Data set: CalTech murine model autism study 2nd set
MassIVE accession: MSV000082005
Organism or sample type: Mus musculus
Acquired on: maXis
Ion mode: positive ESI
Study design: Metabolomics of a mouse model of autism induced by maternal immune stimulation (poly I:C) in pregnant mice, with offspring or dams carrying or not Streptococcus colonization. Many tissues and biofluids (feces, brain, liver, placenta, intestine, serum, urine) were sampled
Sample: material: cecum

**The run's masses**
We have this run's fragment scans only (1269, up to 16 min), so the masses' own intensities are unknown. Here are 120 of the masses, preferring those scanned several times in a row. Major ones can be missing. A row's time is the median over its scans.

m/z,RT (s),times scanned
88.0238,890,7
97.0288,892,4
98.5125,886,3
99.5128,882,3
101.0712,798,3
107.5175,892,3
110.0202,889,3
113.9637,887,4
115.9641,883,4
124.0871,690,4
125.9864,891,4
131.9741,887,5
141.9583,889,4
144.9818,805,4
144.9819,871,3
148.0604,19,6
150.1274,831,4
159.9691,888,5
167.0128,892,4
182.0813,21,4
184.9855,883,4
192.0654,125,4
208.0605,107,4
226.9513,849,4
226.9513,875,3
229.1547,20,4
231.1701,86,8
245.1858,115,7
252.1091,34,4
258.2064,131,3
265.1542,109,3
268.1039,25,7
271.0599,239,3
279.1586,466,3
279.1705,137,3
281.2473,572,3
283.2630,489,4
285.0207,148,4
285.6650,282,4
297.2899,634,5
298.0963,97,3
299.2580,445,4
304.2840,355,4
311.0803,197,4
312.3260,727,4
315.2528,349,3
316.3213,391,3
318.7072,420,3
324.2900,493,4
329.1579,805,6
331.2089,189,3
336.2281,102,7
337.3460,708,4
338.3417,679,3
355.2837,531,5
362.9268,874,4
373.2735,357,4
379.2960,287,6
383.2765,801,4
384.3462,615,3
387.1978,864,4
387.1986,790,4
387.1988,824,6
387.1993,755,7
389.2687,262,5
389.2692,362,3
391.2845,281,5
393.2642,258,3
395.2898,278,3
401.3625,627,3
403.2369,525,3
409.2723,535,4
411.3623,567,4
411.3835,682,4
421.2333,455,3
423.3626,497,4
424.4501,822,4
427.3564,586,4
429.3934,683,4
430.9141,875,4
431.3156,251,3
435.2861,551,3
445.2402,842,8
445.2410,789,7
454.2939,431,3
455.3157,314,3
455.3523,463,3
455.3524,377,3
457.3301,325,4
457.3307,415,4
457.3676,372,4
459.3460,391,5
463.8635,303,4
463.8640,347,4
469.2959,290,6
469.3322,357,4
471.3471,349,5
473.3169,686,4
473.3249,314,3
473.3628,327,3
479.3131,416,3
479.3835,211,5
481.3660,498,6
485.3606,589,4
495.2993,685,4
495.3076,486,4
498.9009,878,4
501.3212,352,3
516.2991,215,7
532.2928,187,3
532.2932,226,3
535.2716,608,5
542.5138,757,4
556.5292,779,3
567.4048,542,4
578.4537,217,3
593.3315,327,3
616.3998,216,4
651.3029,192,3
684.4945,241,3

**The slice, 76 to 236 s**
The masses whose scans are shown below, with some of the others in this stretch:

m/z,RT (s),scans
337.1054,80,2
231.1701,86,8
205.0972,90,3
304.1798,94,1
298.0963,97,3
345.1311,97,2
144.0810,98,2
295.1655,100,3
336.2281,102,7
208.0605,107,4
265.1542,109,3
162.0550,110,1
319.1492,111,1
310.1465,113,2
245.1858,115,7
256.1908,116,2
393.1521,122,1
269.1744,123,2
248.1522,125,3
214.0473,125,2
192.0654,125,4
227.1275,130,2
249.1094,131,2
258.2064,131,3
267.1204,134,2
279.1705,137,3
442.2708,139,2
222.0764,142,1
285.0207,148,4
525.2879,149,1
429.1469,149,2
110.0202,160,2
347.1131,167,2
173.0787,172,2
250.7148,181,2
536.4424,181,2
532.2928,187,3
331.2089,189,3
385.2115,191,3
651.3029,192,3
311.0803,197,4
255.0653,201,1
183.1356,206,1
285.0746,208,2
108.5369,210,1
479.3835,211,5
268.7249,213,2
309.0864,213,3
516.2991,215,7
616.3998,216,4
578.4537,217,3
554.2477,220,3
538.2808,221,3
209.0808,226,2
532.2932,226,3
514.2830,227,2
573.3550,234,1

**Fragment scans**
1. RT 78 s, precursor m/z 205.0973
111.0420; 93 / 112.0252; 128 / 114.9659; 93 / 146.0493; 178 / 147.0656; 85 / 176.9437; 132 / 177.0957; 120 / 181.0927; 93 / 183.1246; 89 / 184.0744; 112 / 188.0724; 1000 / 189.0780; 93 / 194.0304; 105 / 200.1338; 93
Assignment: C11H13N2O2+; most likely C11H12N2O2 as [M+H]+. No structure assigned. (p = 0.87).
Peak formulas, by exact mass: 188.0724: C11H10NO2+ (loss of NH3)
Structure candidates for C11H12N2O2 [M+H]+, most likely first: Tryptophan, NC(Cc1c[nH]c2ccccc12)C(=O)O: 0.16; not listed: 0.84

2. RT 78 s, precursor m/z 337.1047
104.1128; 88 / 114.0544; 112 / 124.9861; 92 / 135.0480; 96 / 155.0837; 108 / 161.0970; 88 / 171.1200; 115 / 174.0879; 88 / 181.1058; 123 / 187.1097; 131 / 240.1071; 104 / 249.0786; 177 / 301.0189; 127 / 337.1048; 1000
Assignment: Ion formula probably C18H18NaO5+.

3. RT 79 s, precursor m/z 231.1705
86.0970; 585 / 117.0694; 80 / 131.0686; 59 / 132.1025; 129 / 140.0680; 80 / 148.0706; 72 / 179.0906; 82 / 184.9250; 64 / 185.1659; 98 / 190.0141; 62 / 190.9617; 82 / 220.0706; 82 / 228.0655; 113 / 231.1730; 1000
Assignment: Precursor loses CH2O2 to 185.1659. Tentative formulas, best first: C11H23N2O3+, score 0.50. The first would be C11H22N2O3 as [M+H]+. Assuming C11H23N2O3+: assigned ions: 185.1659 C10H21N2O+, 132.1025 C6H14NO2+, 117.0694 C9H9+, 86.0970 C5H12N+. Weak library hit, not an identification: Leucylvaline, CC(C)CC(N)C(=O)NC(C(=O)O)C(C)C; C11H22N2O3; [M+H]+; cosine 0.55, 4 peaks.

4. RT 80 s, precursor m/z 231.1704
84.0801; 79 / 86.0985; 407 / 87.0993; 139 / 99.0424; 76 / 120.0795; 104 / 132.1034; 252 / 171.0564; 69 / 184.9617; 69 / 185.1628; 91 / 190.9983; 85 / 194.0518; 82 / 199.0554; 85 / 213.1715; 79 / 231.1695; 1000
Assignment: C11H23N2O3+; most likely C11H22N2O3 as [M+H]+. No structure assigned.

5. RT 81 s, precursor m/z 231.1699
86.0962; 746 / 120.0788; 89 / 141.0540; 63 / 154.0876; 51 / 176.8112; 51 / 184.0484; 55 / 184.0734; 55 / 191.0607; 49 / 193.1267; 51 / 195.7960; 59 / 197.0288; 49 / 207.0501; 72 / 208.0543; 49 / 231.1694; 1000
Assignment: Likely ValylIsoleucine, CCC(C)C(NC(=O)C(N)C(C)C)C(=O)O or a close isomer (C11H22N2O3, [M+H]+). (p = 0.71). Likely class: Carboxylic acids and derivatives. A better scan would help confirm this.
Peak formulas, by exact mass: 231.1694: C11H23N2O3+ (precursor); 154.0876: C8H12NO2+; 86.0962: C5H12N+

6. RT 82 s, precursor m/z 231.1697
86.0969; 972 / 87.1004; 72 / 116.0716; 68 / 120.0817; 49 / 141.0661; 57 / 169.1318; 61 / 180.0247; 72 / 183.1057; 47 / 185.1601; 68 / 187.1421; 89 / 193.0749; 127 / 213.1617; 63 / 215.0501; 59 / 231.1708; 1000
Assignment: C11H23N2O3+; most likely C11H22N2O3 as [M+H]+. No structure assigned. A better scan would help confirm this. (p = 0.92).
Peak formulas, by exact mass: 231.1708: C11H23N2O3+ (precursor); 213.1617: C11H21N2O2+ (loss of H2O); 120.0817: C8H10N+; 116.0716: C5H10NO2+; 86.0969: C5H12N+

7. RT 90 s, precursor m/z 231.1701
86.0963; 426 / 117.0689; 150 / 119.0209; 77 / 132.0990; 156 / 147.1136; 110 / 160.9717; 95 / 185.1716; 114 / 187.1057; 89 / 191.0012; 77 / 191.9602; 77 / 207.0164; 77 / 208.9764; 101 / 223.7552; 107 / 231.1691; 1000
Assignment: Ion formula probably C11H23N2O3+.

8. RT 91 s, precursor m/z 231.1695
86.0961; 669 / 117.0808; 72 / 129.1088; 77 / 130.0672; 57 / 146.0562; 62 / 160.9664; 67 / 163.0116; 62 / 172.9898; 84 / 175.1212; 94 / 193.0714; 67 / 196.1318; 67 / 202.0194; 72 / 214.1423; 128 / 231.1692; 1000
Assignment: Ion formula probably C11H23N2O3+. (p = 0.60).
Peak formulas, by exact mass: 231.1692: C11H23N2O3+ (precursor); 86.0961: C5H12N+

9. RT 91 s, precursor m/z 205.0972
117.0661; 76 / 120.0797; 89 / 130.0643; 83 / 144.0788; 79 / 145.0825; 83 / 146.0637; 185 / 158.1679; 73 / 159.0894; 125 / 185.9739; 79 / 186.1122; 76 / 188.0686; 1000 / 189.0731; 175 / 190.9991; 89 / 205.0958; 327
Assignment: Composition C11H13N2O2+; not identified further. A better scan would help confirm this.

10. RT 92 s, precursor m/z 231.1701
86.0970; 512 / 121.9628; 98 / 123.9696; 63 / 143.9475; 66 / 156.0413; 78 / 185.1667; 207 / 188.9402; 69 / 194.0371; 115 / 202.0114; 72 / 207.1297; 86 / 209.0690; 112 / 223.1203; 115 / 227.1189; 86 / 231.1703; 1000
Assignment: C11H23N2O3+; most likely C11H22N2O3 as [M+H]+. No structure assigned.

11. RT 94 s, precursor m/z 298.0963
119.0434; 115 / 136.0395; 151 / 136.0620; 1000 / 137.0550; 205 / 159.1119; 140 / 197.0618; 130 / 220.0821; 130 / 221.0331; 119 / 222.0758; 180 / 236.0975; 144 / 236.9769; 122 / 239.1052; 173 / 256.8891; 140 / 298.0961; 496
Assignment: [M+H]+ of C11H15N5O3S; best candidate, uncertain: 5'-methylthioadenosine, CSCC1OC(n2cnc3c(N)ncnc32)C(O)C1O. A better scan would help confirm this. (p = 0.60).
Peak formulas, by exact mass: 298.0961: C11H16N5O3S+ (precursor); 236.0975: C10H14N5S+ (loss of CH2O3); 222.0758: C9H10N4O3+•; 220.0821: C9H10N5O2+ (loss of C2H6OS); 197.0618: C8H11N3OS+•; 136.0620: C5H6N5+; 136.0395: C7H6NO2+
Structure candidates for C11H15N5O3S [M+H]+, most likely first: 5'-methylthioadenosine, CSCC1OC(n2cnc3c(N)ncnc32)C(O)C1O: 0.60; not listed: 0.40

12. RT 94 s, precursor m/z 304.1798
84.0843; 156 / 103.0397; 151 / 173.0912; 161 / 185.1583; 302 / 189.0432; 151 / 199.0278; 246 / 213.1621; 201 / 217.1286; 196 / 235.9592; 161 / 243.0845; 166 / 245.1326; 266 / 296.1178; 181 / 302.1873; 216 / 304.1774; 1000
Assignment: Ion formula probably C15H22N5O2+. A better scan would help confirm this. Much of the strong signal is not assigned to this ion.

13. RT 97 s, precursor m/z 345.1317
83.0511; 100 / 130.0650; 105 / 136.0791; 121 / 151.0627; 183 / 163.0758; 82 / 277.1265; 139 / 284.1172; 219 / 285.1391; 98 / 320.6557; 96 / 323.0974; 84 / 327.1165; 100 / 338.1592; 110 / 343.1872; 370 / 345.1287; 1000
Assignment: Low-mass fragments fit 130.0650 C9H8N+. Possible markers: 130.0650 (indole methylene).

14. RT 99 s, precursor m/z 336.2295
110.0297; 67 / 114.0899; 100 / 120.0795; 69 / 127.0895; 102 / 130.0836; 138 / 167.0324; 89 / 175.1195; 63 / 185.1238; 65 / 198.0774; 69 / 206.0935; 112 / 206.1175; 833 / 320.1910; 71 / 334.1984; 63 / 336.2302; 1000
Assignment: C18H30N3O3+; most likely C18H29N3O3 as [M+H]+. No structure assigned. (p = 0.91). Likely class: Phenols. A better scan would help confirm this.
Peak formulas, by exact mass: 336.2302: C18H30N3O3+ (precursor); 206.1175: C12H16NO2+; 206.0935: C10H12N3O2+; 167.0324: C6H5N3O3+•
Structure candidates for C18H29N3O3 [M+H]+, most likely first: CC(=O)NCCCCNCCCNC(=O)CCc1ccc(O)cc1 (in silico): 0.20; not listed: 0.80

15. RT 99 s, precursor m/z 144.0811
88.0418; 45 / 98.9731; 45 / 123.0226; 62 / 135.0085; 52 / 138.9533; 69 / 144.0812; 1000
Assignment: Ion formula probably C10H10N+.

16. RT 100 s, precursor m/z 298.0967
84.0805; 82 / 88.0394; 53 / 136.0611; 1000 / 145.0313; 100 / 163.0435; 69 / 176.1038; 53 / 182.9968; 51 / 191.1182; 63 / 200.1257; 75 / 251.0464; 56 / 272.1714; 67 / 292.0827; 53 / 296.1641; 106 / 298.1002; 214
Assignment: [M+H]+ of C11H15N5O3S; best candidate, uncertain: 5'-methylthioadenosine, CSCC1OC(n2cnc3c(N)ncnc32)C(O)C1O. (p = 0.57). Likely class: 5'-deoxyribonucleosides.
Peak formulas, by exact mass: 298.1002: C11H16N5O3S+ (precursor); 182.9968: C5H3N4O2S+; 163.0435: C6H11O3S+; 145.0313: C6H9O2S+; 136.0611: C5H6N5+; 88.0394: C3H6NO2+; 84.0805: C5H10N+
Structure candidates for C11H15N5O3S [M+H]+, most likely first: 5'-methylthioadenosine, CSCC1OC(n2cnc3c(N)ncnc32)C(O)C1O: 0.57; CSC1C(O)C(CO)OC1n1cnc2c(N)ncnc21: 0.09; CC1(n2cnc3c(N)ncnc32)OC(CO)C(O)C1S: 0.06; not listed: 0.28

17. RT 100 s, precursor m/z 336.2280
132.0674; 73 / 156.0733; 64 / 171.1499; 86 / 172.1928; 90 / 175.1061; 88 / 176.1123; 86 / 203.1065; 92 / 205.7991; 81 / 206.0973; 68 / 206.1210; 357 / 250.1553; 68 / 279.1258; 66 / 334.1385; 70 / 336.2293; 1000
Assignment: Composition C18H30N3O3+; not identified further. A better scan would help confirm this.

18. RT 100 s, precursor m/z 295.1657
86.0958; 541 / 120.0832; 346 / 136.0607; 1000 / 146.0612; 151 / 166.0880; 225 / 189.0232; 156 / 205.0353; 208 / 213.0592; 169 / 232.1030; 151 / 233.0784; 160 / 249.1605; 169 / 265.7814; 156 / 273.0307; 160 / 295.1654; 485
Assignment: Ion formula probably C15H23N2O4+. Much of the strong signal is not assigned to this ion.

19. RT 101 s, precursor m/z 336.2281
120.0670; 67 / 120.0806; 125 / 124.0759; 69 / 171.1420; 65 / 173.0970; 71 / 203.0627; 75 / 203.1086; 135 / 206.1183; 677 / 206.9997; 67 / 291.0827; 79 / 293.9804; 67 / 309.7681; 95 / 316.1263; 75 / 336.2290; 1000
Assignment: C18H30N3O3+; most likely C18H29N3O3 as [M+H]+. No structure assigned. A better scan would help confirm this. (p = 0.91).
Peak formulas, by exact mass: 336.2290: C18H30N3O3+ (precursor); 206.1183: C12H16NO2+; 203.1086: C13H15O2+; 173.0970: C12H13O+; 124.0759: C7H10NO+; 120.0806: C8H10N+; 120.0670: C4H10NO3+
Structure candidates for C18H29N3O3 [M+H]+, most likely first: CC(=O)NCCCCNCCCNC(=O)CCc1ccc(O)cc1 (in silico): 0.20; not listed: 0.80

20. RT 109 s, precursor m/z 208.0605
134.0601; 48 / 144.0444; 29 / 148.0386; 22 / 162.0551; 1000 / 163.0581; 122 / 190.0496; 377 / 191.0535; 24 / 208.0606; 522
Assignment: C10H10NO4+; most likely C10H9NO4 as [M+H]+. No structure assigned. (p = 0.98).
Peak formulas, by exact mass: 208.0606: C10H10NO4+ (precursor); 190.0496: C10H8NO3+ (loss of H2O); 162.0551: C9H8NO2+ (loss of CH2O2); 134.0601: C8H8NO+ (loss of C2H2O3)
Structure candidates for C10H9NO4 [M+H]+, most likely first: 2-(6-hydroxy-2-oxo-1,3-dihydroindol-3-yl)acetic acid, O=C(O)CC1C(=O)Nc2cc(O)ccc21: 0.08; 2-(7-hydroxy-2-oxo-1,3-dihydroindol-3-yl)acetic acid, O=C(O)CC1C(=O)Nc2c(O)cccc21: 0.07; 2-(5-hydroxy-2-oxo-1,3-dihydroindol-3-yl)acetic acid, O=C(O)CC1C(=O)Nc2ccc(O)cc21 (in silico): 0.05; not listed: 0.80

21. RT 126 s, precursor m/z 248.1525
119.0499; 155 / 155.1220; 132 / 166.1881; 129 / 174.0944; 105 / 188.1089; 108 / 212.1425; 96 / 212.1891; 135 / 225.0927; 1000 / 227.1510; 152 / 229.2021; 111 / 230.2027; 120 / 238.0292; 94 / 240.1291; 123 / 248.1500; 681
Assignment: Unassigned.

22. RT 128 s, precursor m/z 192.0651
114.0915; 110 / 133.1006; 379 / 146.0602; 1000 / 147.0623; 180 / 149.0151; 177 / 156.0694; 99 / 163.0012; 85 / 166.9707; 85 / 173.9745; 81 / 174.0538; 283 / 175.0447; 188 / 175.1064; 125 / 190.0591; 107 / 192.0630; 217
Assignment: C10H10NO3+; most likely C10H9NO3 as [M+H]+. No structure assigned.

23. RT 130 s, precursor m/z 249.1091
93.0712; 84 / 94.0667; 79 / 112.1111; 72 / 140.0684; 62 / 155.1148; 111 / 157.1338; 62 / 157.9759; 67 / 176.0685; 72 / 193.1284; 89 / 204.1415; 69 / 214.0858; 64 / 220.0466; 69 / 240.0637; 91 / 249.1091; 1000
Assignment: Composition C12H18NaO4+; not identified further. This ion alone may not settle the call.

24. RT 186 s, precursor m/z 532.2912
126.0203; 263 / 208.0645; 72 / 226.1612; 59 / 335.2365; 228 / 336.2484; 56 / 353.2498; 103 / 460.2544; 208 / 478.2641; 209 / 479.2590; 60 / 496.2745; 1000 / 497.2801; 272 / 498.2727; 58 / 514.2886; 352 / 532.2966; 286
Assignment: C26H46NO8S+; most likely C26H45NO8S as [M+H]+. No structure assigned. (p = 0.92). Likely class: Steroids and steroid derivatives.
Peak formulas, by exact mass: 532.2966: C26H46NO8S+ (precursor); 496.2745: C26H42NO6S+ (loss of 2 H2O); 478.2641: C26H40NO5S+ (loss of 3 H2O); 460.2544: C26H38NO4S+; 335.2365: C24H31O+; 208.0645: C7H14NO4S+

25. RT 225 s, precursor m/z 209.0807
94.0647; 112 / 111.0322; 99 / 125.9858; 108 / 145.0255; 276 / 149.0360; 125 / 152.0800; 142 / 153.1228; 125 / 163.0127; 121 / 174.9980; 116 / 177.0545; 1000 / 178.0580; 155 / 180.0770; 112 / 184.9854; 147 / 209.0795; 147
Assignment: [M+H]+ of C11H12O4; a weak lead is Methyl ferulate, COC(=O)C=Cc1ccc(O)c(OC)c1 or something close to it. Much of the strong signal is not assigned to this ion.

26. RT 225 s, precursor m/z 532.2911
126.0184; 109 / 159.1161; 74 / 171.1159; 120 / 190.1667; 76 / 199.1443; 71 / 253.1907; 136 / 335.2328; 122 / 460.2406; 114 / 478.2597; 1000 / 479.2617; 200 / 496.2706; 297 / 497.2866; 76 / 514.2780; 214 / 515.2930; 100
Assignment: Ion formula probably C29H42NO8+. (p = 0.58).
Peak formulas, by exact mass: 514.2780: C29H40NO7+ (loss of H2O); 496.2706: C29H38NO6+ (loss of 2 H2O); 478.2597: C29H36NO5+ (loss of 3 H2O); 171.1159: C13H15+; 159.1161: C12H15+; 126.0184: C5H4NO3+

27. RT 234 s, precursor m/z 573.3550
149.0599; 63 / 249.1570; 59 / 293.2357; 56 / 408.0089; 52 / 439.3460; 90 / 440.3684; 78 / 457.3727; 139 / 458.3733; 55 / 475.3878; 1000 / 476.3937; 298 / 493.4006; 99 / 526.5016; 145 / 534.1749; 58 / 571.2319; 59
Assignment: Composition C29H53N2O7S+; not identified further. A better scan would help confirm this.

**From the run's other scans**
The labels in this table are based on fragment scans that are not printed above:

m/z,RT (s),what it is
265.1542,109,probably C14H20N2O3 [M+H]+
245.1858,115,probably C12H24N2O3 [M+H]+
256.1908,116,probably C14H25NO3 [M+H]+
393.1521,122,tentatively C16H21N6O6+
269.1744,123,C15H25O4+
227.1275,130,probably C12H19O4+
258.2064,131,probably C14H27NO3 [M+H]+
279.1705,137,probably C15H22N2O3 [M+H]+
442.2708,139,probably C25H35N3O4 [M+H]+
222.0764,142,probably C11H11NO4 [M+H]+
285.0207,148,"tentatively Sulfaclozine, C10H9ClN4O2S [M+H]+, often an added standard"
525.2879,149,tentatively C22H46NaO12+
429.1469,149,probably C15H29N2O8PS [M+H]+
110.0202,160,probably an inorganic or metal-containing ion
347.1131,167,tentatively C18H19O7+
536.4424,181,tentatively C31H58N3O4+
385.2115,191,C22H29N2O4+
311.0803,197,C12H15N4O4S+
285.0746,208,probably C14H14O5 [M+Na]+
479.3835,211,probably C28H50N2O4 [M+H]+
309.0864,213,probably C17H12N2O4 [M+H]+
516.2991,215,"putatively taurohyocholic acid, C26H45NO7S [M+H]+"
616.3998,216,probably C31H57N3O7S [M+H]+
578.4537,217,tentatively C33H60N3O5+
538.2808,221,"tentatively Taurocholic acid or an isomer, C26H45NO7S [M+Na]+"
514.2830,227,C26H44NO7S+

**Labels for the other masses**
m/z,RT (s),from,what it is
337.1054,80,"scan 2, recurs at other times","tentatively C18H18NaO5+ (perhaps background, or a peak's tail)"
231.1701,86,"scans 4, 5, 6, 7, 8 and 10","likely ValylIsoleucine or an isomer, C11H22N2O3 [M+H]+"
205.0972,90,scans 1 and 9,probably C11H12N2O2 [M+H]+
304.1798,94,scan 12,tentatively C15H22N5O2+ (the spectrum may be mixed)
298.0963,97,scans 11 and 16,"tentatively 5'-methylthioadenosine, C11H15N5O3S [M+H]+"
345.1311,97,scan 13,unlabelled
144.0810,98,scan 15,tentatively C10H10N+
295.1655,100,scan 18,tentatively C15H23N2O4+ (the spectrum may be mixed)
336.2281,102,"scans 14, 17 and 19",probably C18H29N3O3 [M+H]+
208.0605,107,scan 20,probably C10H9NO4 [M+H]+
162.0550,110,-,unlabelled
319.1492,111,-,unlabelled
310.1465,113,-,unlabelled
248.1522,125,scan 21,unlabelled
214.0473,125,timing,probably [M+Na]+ of the molecule that gives 192.0654 (C10H9NO3)
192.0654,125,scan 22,probably C10H9NO3 [M+H]+
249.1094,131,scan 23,probably C12H18NaO4+
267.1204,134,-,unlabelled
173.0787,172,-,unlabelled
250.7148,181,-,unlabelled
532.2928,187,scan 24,probably C26H45NO8S [M+H]+
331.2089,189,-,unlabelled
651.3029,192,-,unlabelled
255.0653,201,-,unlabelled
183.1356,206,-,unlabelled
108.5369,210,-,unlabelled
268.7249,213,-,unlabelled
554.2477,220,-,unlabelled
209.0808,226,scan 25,"tentatively Methyl ferulate or an isomer, C11H12O4 [M+H]+ (the spectrum may be mixed)"
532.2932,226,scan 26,tentatively C29H42NO8+
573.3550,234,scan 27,probably C29H53N2O7S+

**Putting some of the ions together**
- At 125 s, 2 masses probably come from one molecule, C10H9NO3: 192.0654 [M+H]+ and 214.0473 [M+Na]+.